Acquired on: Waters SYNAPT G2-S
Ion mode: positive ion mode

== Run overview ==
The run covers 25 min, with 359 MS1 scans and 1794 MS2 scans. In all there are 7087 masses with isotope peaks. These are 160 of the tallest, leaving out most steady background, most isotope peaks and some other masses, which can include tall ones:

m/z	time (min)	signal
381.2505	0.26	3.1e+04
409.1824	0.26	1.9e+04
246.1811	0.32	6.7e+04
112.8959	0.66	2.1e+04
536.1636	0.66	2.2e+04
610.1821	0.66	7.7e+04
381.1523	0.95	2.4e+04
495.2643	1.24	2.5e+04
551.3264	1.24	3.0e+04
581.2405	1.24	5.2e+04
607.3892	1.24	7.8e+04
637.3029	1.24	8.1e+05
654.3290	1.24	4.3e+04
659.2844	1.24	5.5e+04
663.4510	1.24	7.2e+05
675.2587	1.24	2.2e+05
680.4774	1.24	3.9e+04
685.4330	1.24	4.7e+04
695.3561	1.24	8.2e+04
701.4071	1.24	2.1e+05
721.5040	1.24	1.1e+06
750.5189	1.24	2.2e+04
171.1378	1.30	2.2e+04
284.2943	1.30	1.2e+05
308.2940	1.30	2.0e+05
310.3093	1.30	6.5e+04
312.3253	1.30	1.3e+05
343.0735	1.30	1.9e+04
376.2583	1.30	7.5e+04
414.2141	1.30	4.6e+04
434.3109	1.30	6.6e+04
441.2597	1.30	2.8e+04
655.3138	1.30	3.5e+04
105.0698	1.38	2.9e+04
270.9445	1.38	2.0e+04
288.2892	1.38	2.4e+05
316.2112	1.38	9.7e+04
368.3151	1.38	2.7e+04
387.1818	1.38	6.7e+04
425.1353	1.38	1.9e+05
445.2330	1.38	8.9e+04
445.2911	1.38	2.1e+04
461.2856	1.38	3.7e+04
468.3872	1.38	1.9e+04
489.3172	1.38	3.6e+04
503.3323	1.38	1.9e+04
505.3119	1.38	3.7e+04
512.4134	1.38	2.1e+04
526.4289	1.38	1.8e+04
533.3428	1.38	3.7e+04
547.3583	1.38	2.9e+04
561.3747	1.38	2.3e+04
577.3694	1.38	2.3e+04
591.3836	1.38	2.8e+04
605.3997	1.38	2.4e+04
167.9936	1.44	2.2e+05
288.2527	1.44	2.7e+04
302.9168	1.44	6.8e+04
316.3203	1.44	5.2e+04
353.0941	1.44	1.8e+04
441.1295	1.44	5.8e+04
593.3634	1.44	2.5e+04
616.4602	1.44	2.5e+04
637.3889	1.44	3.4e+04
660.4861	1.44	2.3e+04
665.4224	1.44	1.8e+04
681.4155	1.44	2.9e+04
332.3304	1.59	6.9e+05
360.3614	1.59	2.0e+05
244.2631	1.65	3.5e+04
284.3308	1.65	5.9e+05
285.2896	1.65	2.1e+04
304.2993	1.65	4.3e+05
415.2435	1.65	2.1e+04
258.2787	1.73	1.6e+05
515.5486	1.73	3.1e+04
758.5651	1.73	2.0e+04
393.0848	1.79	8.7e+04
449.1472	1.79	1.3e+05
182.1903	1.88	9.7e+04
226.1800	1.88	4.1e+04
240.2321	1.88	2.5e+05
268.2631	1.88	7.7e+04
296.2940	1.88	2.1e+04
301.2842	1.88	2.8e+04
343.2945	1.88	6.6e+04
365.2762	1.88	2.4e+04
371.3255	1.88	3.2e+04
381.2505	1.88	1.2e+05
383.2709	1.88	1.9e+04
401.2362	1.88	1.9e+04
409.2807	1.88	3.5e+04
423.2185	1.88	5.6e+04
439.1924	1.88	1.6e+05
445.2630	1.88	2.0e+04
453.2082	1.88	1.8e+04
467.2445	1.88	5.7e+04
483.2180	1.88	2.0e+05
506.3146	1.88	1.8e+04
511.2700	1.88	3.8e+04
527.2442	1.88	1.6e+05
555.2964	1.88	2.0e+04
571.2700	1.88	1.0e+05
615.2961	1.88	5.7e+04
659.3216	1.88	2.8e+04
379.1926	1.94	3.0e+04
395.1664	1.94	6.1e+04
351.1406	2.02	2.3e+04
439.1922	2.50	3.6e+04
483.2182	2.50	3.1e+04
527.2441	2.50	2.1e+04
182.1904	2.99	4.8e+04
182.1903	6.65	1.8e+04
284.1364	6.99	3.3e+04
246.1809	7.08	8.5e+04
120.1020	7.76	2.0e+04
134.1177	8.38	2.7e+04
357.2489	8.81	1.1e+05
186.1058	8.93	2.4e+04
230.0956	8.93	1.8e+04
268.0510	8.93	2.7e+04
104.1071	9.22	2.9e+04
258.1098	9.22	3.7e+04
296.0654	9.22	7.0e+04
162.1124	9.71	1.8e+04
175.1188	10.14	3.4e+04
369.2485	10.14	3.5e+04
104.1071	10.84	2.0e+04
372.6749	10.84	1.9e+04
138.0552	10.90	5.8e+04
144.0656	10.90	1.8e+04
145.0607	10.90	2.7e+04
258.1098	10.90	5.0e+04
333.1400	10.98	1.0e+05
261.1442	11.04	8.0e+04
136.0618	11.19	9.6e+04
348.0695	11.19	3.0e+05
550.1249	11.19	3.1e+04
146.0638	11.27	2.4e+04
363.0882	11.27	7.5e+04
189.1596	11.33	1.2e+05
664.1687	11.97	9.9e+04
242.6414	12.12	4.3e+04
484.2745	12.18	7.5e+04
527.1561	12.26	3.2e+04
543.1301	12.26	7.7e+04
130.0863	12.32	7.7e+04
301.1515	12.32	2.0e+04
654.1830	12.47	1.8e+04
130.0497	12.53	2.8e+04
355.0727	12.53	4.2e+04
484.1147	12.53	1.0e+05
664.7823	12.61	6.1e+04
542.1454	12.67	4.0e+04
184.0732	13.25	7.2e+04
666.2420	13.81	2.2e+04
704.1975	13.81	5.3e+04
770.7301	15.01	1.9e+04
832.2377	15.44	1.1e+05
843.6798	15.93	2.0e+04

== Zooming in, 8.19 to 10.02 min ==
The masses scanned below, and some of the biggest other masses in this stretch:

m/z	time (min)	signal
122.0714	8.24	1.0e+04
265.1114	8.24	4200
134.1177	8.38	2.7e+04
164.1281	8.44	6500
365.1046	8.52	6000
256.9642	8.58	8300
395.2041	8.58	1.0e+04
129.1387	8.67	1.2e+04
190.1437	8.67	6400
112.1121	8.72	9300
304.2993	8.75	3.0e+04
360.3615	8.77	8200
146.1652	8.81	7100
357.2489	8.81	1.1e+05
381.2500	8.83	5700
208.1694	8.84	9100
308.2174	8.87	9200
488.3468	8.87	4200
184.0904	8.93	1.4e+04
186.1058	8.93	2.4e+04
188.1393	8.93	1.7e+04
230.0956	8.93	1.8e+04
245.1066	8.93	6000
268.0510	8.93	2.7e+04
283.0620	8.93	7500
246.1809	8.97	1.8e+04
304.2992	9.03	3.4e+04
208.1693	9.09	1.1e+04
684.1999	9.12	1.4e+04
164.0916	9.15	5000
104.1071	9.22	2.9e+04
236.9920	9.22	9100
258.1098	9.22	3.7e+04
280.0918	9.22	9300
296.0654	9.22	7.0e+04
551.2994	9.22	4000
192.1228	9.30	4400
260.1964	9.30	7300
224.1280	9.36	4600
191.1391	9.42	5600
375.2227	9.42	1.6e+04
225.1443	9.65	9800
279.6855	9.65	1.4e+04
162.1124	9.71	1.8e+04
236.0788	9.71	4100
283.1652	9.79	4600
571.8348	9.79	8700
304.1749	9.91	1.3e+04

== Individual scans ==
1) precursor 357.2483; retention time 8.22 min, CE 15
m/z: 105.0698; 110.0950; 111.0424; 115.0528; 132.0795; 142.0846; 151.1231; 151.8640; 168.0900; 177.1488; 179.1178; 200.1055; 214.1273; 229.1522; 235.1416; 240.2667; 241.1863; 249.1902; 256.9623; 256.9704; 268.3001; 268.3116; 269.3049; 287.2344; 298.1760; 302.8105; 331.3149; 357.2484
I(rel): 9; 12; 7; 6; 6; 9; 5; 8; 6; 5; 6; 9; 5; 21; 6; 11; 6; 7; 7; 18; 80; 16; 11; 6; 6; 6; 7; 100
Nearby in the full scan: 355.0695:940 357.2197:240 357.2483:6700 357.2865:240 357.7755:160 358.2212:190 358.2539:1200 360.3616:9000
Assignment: By mass alone: 151.1231 C9H15N2+, 105.0698 C8H9+. Formula: undetermined. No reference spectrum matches.

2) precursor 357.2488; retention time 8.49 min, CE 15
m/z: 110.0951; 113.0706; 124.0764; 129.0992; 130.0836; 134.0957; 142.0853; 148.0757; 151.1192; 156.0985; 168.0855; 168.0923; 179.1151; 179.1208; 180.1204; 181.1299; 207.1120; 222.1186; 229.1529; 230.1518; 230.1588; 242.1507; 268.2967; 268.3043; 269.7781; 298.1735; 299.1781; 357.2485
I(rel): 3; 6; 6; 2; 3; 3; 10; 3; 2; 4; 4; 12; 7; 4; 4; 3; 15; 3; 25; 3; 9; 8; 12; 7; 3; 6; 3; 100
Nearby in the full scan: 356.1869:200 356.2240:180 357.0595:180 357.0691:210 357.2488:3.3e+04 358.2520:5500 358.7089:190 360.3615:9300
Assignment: By mass alone: 124.0764 C7H10NO+, 113.0706 C5H9N2O+. Formula: undetermined. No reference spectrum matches.

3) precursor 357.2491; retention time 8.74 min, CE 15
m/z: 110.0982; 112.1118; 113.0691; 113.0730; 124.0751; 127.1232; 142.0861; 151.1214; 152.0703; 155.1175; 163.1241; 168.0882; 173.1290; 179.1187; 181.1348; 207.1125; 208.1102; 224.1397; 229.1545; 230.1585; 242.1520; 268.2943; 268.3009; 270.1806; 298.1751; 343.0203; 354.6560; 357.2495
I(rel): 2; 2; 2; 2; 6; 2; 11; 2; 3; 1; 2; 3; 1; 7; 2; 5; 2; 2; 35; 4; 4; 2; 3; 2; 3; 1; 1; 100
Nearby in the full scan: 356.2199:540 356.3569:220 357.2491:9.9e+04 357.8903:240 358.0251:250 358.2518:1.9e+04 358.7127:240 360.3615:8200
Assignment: Ion formula probably C17H33N4O4+.

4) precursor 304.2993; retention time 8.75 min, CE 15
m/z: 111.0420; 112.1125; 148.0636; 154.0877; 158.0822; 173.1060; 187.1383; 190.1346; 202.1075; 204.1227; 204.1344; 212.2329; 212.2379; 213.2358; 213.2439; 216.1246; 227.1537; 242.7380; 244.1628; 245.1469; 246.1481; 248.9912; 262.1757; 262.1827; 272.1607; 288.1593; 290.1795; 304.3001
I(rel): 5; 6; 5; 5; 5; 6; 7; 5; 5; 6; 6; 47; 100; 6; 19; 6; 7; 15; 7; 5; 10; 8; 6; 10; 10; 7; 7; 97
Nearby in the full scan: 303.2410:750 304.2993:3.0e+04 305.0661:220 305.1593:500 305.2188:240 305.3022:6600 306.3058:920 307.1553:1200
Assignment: Assigned ions: 212.2379 C14H30N+, 112.1125 C7H14N+. Tentatively Benzododecinium, CCCCCCCCCCCC[N+](C)(C)Cc1ccccc1 or a related isomer (C21H38N, [M]+).

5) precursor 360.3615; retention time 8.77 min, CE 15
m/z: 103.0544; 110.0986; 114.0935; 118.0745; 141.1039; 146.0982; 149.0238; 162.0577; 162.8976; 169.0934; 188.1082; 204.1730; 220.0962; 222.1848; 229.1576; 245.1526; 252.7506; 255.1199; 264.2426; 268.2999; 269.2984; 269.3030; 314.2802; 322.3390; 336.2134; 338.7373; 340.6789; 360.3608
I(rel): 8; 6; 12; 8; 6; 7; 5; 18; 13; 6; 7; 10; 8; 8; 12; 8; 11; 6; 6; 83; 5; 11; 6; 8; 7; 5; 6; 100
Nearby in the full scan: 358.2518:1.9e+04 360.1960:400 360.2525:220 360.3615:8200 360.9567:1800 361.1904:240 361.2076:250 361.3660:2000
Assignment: Tentatively Cetalkonium, CCCCCCCCCCCCCCCC[N+](C)(C)Cc1ccccc1 or a related isomer (C25H46N, [M]+).

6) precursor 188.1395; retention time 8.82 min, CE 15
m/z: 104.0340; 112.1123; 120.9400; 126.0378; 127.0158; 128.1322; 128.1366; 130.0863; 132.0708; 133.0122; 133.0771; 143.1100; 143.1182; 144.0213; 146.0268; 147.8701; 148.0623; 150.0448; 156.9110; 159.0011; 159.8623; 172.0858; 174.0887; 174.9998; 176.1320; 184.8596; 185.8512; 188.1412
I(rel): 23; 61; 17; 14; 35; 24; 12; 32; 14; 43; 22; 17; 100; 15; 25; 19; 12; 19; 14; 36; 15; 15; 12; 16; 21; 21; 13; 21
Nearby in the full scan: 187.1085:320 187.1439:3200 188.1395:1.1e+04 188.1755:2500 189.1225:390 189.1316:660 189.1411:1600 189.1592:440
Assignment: Neutral losses: CH3NO to 143.1182. By mass alone: 112.1123 C7H14N+. Formula: undetermined. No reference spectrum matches.

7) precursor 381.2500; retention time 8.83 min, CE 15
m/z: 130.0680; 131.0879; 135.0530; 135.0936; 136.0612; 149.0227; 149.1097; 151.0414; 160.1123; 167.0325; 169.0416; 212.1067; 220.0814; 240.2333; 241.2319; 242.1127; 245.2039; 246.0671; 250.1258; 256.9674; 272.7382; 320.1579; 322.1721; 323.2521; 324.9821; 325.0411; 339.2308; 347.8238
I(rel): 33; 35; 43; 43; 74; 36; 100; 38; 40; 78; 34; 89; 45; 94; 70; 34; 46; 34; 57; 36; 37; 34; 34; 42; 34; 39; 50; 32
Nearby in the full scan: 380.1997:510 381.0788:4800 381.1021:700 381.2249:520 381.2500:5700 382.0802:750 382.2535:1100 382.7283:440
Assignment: Neutral losses: C2H8NO4P to 240.2333. By mass alone: 160.1123 C11H14N+. Formula: undetermined. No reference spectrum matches. The spectrum may be mixed.

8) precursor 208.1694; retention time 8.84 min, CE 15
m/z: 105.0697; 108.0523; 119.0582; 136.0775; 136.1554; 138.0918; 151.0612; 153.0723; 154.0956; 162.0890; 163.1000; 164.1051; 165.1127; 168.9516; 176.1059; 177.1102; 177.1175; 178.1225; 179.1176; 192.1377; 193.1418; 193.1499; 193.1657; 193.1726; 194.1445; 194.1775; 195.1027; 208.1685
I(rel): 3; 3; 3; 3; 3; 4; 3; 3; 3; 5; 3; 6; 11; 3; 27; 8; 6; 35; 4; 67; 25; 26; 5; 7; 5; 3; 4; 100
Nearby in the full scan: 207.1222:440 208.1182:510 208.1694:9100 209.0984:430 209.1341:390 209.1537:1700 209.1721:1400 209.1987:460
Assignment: Ion formula probably C13H22NO+. This ion alone may not settle the call.

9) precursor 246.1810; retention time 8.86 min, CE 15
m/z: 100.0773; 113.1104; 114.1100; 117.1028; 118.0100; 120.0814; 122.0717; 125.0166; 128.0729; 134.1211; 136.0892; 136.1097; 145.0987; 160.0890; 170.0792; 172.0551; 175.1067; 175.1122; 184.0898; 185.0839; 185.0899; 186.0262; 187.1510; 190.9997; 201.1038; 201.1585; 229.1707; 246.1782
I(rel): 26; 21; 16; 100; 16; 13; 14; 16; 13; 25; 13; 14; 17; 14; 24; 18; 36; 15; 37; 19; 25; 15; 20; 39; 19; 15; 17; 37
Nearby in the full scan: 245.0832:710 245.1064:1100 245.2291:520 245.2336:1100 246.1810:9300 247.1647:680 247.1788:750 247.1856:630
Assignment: By mass alone: 117.1028 C5H13N2O+. Formula: undetermined. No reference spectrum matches.

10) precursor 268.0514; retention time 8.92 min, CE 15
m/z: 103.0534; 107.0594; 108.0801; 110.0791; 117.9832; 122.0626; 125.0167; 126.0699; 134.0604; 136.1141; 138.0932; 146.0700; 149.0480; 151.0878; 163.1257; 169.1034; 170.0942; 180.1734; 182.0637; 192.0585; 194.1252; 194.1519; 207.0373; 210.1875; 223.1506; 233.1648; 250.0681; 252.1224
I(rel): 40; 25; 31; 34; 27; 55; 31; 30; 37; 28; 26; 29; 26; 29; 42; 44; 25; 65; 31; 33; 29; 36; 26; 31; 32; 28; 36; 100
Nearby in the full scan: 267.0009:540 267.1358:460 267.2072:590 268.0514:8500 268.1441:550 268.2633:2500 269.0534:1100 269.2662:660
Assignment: Ion formula probably C9H15KN3O2S+. This ion alone may not settle the call. Some main peaks are unassigned, so the spectrum may be mixed. The spectrum may be mixed.

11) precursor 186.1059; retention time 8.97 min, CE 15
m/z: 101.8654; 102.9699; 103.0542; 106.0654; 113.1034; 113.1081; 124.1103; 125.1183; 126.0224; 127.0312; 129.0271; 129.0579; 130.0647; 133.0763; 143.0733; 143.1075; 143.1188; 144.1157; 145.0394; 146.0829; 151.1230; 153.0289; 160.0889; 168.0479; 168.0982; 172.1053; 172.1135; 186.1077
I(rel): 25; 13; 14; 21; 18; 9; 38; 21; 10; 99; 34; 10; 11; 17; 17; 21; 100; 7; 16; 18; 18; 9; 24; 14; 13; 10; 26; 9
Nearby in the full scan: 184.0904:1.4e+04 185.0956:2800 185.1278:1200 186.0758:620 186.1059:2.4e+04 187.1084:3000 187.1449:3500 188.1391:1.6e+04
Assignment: Ion formula probably C8H16N3S+. A better scan would help confirm this. Some main peaks are unassigned, so the spectrum may be mixed.

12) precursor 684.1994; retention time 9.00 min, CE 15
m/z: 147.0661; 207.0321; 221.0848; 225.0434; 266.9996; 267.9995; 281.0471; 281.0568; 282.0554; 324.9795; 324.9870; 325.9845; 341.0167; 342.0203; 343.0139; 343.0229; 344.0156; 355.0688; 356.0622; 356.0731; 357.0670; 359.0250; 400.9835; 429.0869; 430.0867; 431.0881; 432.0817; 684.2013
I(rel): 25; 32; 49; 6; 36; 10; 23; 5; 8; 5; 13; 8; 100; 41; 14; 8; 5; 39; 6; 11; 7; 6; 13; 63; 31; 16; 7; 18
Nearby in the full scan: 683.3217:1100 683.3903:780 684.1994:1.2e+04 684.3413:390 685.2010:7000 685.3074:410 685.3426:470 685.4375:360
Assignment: Likely siloxane background ion.

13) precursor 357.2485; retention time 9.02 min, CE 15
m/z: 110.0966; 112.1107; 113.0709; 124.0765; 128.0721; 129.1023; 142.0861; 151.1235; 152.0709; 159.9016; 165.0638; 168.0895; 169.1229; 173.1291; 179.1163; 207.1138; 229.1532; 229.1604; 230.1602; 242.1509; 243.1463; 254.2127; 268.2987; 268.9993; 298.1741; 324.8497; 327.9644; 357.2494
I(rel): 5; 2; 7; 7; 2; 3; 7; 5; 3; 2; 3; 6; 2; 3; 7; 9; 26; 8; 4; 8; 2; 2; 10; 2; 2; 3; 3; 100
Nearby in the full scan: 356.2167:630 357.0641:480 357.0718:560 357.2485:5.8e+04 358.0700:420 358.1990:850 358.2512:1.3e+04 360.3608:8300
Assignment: By mass alone: 151.1235 C9H15N2+, 124.0765 C7H10NO+, 113.0709 C5H9N2O+, 110.0966 C7H12N+. Formula: undetermined. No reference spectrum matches.

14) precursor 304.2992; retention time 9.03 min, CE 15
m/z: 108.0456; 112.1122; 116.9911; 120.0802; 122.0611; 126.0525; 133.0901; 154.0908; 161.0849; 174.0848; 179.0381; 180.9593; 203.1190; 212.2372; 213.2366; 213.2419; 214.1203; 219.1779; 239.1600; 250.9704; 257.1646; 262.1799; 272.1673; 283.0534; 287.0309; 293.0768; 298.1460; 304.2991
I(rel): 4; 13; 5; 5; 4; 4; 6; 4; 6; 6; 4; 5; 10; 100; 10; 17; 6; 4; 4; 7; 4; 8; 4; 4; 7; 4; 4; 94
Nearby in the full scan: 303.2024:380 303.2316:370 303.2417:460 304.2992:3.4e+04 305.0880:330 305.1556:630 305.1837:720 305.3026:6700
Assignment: Tentatively Benzododecinium, CCCCCCCCCCCC[N+](C)(C)Cc1ccccc1 or a related isomer (C21H38N, [M]+). Class: Benzene and substituted derivatives.

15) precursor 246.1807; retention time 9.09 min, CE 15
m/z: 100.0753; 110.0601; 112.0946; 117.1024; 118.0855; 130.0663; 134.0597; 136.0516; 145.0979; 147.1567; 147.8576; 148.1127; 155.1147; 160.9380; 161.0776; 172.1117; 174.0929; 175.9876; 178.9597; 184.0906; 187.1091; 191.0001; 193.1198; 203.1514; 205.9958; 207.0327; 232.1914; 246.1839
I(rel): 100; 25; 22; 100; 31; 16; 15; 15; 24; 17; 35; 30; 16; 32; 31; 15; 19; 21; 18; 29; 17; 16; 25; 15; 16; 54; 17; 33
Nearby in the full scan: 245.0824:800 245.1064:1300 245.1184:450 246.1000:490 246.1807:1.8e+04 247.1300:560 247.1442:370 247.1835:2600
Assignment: Neutral losses: C3H9N to 187.1091. By mass alone: 118.0855 C5H12NO2+, 117.1024 C5H13N2O+. Formula: undetermined. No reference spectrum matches.

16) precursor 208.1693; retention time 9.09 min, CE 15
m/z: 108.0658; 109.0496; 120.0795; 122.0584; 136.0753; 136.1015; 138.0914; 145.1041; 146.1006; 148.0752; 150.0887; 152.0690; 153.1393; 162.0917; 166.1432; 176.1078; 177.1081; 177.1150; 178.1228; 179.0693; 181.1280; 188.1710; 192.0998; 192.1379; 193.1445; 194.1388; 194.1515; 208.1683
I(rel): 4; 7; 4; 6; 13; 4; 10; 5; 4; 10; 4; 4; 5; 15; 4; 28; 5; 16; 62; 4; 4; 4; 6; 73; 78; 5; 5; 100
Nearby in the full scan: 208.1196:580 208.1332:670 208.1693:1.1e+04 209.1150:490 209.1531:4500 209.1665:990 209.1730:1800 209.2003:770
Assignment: Ion formula probably C13H22NO+. A better scan would help confirm this.

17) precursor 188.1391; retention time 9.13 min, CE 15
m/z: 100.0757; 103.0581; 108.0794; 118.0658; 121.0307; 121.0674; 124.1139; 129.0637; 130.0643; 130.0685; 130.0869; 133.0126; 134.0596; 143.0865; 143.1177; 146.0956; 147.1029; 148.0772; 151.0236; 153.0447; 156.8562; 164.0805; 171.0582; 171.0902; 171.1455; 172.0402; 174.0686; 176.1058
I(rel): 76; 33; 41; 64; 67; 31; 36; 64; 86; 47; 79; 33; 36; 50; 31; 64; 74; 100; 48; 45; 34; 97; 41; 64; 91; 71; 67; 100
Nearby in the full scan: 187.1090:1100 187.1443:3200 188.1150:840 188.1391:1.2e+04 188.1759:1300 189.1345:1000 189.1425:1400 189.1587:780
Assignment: Neutral losses: CH3NO to 143.1177. Formula: undetermined. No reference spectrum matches.

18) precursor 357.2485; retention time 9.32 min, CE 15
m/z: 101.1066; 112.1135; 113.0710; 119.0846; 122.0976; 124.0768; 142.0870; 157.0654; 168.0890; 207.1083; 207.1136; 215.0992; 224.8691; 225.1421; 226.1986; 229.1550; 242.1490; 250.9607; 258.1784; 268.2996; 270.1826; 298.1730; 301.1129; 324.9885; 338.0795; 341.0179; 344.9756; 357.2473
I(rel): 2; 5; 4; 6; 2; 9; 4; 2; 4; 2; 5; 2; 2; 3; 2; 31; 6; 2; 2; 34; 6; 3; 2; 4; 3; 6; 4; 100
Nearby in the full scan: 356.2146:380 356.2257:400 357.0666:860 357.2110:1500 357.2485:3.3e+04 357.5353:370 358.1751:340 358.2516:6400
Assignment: By mass alone: 142.0870 C7H12NO2+, 124.0768 C7H10NO+, 122.0976 C8H12N+, 113.0710 C5H9N2O+, 101.1066 C5H13N2+. Formula: undetermined. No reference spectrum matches.

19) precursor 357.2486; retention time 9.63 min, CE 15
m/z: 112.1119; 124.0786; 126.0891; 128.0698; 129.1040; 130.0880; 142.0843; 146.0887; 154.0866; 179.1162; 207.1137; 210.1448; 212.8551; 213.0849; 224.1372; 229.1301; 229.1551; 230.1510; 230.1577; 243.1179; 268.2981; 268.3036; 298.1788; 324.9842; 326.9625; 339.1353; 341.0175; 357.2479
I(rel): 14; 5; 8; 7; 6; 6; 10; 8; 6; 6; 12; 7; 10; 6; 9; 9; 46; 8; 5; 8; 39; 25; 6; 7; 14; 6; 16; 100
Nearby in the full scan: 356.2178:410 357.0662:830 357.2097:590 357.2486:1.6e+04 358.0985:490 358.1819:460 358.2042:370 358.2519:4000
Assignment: By mass alone: 112.1119 C7H14N+. Formula: undetermined. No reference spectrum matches.

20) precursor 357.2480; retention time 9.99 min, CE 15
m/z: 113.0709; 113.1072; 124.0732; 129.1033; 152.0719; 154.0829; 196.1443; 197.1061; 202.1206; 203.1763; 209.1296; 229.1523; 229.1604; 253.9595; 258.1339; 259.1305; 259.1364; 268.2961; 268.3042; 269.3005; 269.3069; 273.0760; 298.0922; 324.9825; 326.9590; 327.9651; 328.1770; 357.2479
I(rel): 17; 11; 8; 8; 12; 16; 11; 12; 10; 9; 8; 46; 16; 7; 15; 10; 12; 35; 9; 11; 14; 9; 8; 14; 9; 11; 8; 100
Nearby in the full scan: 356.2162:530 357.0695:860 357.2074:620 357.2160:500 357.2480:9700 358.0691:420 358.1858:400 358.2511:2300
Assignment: By mass alone: 152.0719 C8H10NO2+, 129.1033 C6H13N2O+, 113.1072 C6H13N2+, 113.0709 C5H9N2O+. Formula: undetermined. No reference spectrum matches.

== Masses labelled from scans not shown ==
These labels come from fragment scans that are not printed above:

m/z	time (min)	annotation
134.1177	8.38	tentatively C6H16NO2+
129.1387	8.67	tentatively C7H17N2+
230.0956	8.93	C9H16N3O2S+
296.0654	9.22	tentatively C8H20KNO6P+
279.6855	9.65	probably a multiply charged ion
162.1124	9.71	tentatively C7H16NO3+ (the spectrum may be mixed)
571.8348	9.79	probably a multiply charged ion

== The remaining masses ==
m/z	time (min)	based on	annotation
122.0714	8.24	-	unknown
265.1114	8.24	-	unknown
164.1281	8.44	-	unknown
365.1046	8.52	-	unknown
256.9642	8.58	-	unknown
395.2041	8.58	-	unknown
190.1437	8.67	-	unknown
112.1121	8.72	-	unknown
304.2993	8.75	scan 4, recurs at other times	tentatively Benzododecinium or an isomer, C21H38N [M]+, usually a lab contaminant (perhaps background, or a peak's tail)
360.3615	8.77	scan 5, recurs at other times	tentatively Cetalkonium or an isomer, C25H46N [M]+, usually a lab contaminant (perhaps background, or a peak's tail)
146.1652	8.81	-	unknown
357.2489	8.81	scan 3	tentatively C17H33N4O4+
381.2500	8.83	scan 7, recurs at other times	unknown (perhaps background, or a peak's tail)
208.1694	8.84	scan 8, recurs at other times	tentatively C13H22NO+ (perhaps background, or a peak's tail)
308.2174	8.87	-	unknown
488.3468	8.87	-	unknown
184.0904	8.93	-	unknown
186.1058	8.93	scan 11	tentatively C8H16N3S+ (the spectrum may be mixed)
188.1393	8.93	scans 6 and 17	unknown
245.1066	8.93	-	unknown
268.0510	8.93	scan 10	tentatively C9H15KN3O2S+ (the spectrum may be mixed)
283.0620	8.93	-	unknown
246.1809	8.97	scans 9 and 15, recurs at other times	unknown (perhaps background, or a peak's tail)
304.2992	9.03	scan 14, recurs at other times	tentatively Benzododecinium or an isomer, C21H38N [M]+, usually a lab contaminant (perhaps background, or a peak's tail)
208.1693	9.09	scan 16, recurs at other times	tentatively C13H22NO+ (perhaps background, or a peak's tail)
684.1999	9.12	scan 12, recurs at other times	probably a siloxane background ion (perhaps background, or a peak's tail)
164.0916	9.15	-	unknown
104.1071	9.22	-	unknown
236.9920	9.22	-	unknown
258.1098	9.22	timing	probably [M+H]+ of the molecule that gives 296.0654 (tentatively C8H20NO6P)
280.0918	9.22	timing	probably [M+Na]+ of the molecule that gives 296.0654 (tentatively C8H20NO6P)
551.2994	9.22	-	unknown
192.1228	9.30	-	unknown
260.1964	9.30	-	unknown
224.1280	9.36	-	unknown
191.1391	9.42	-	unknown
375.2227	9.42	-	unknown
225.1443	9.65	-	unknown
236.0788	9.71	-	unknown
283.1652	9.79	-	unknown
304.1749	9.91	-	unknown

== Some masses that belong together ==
- At 9.22 min, 3 masses probably come from one molecule, C8H20NO6P: 296.0654 [M+K]+, 258.1098 [M+H]+ and 280.0918 [M+Na]+.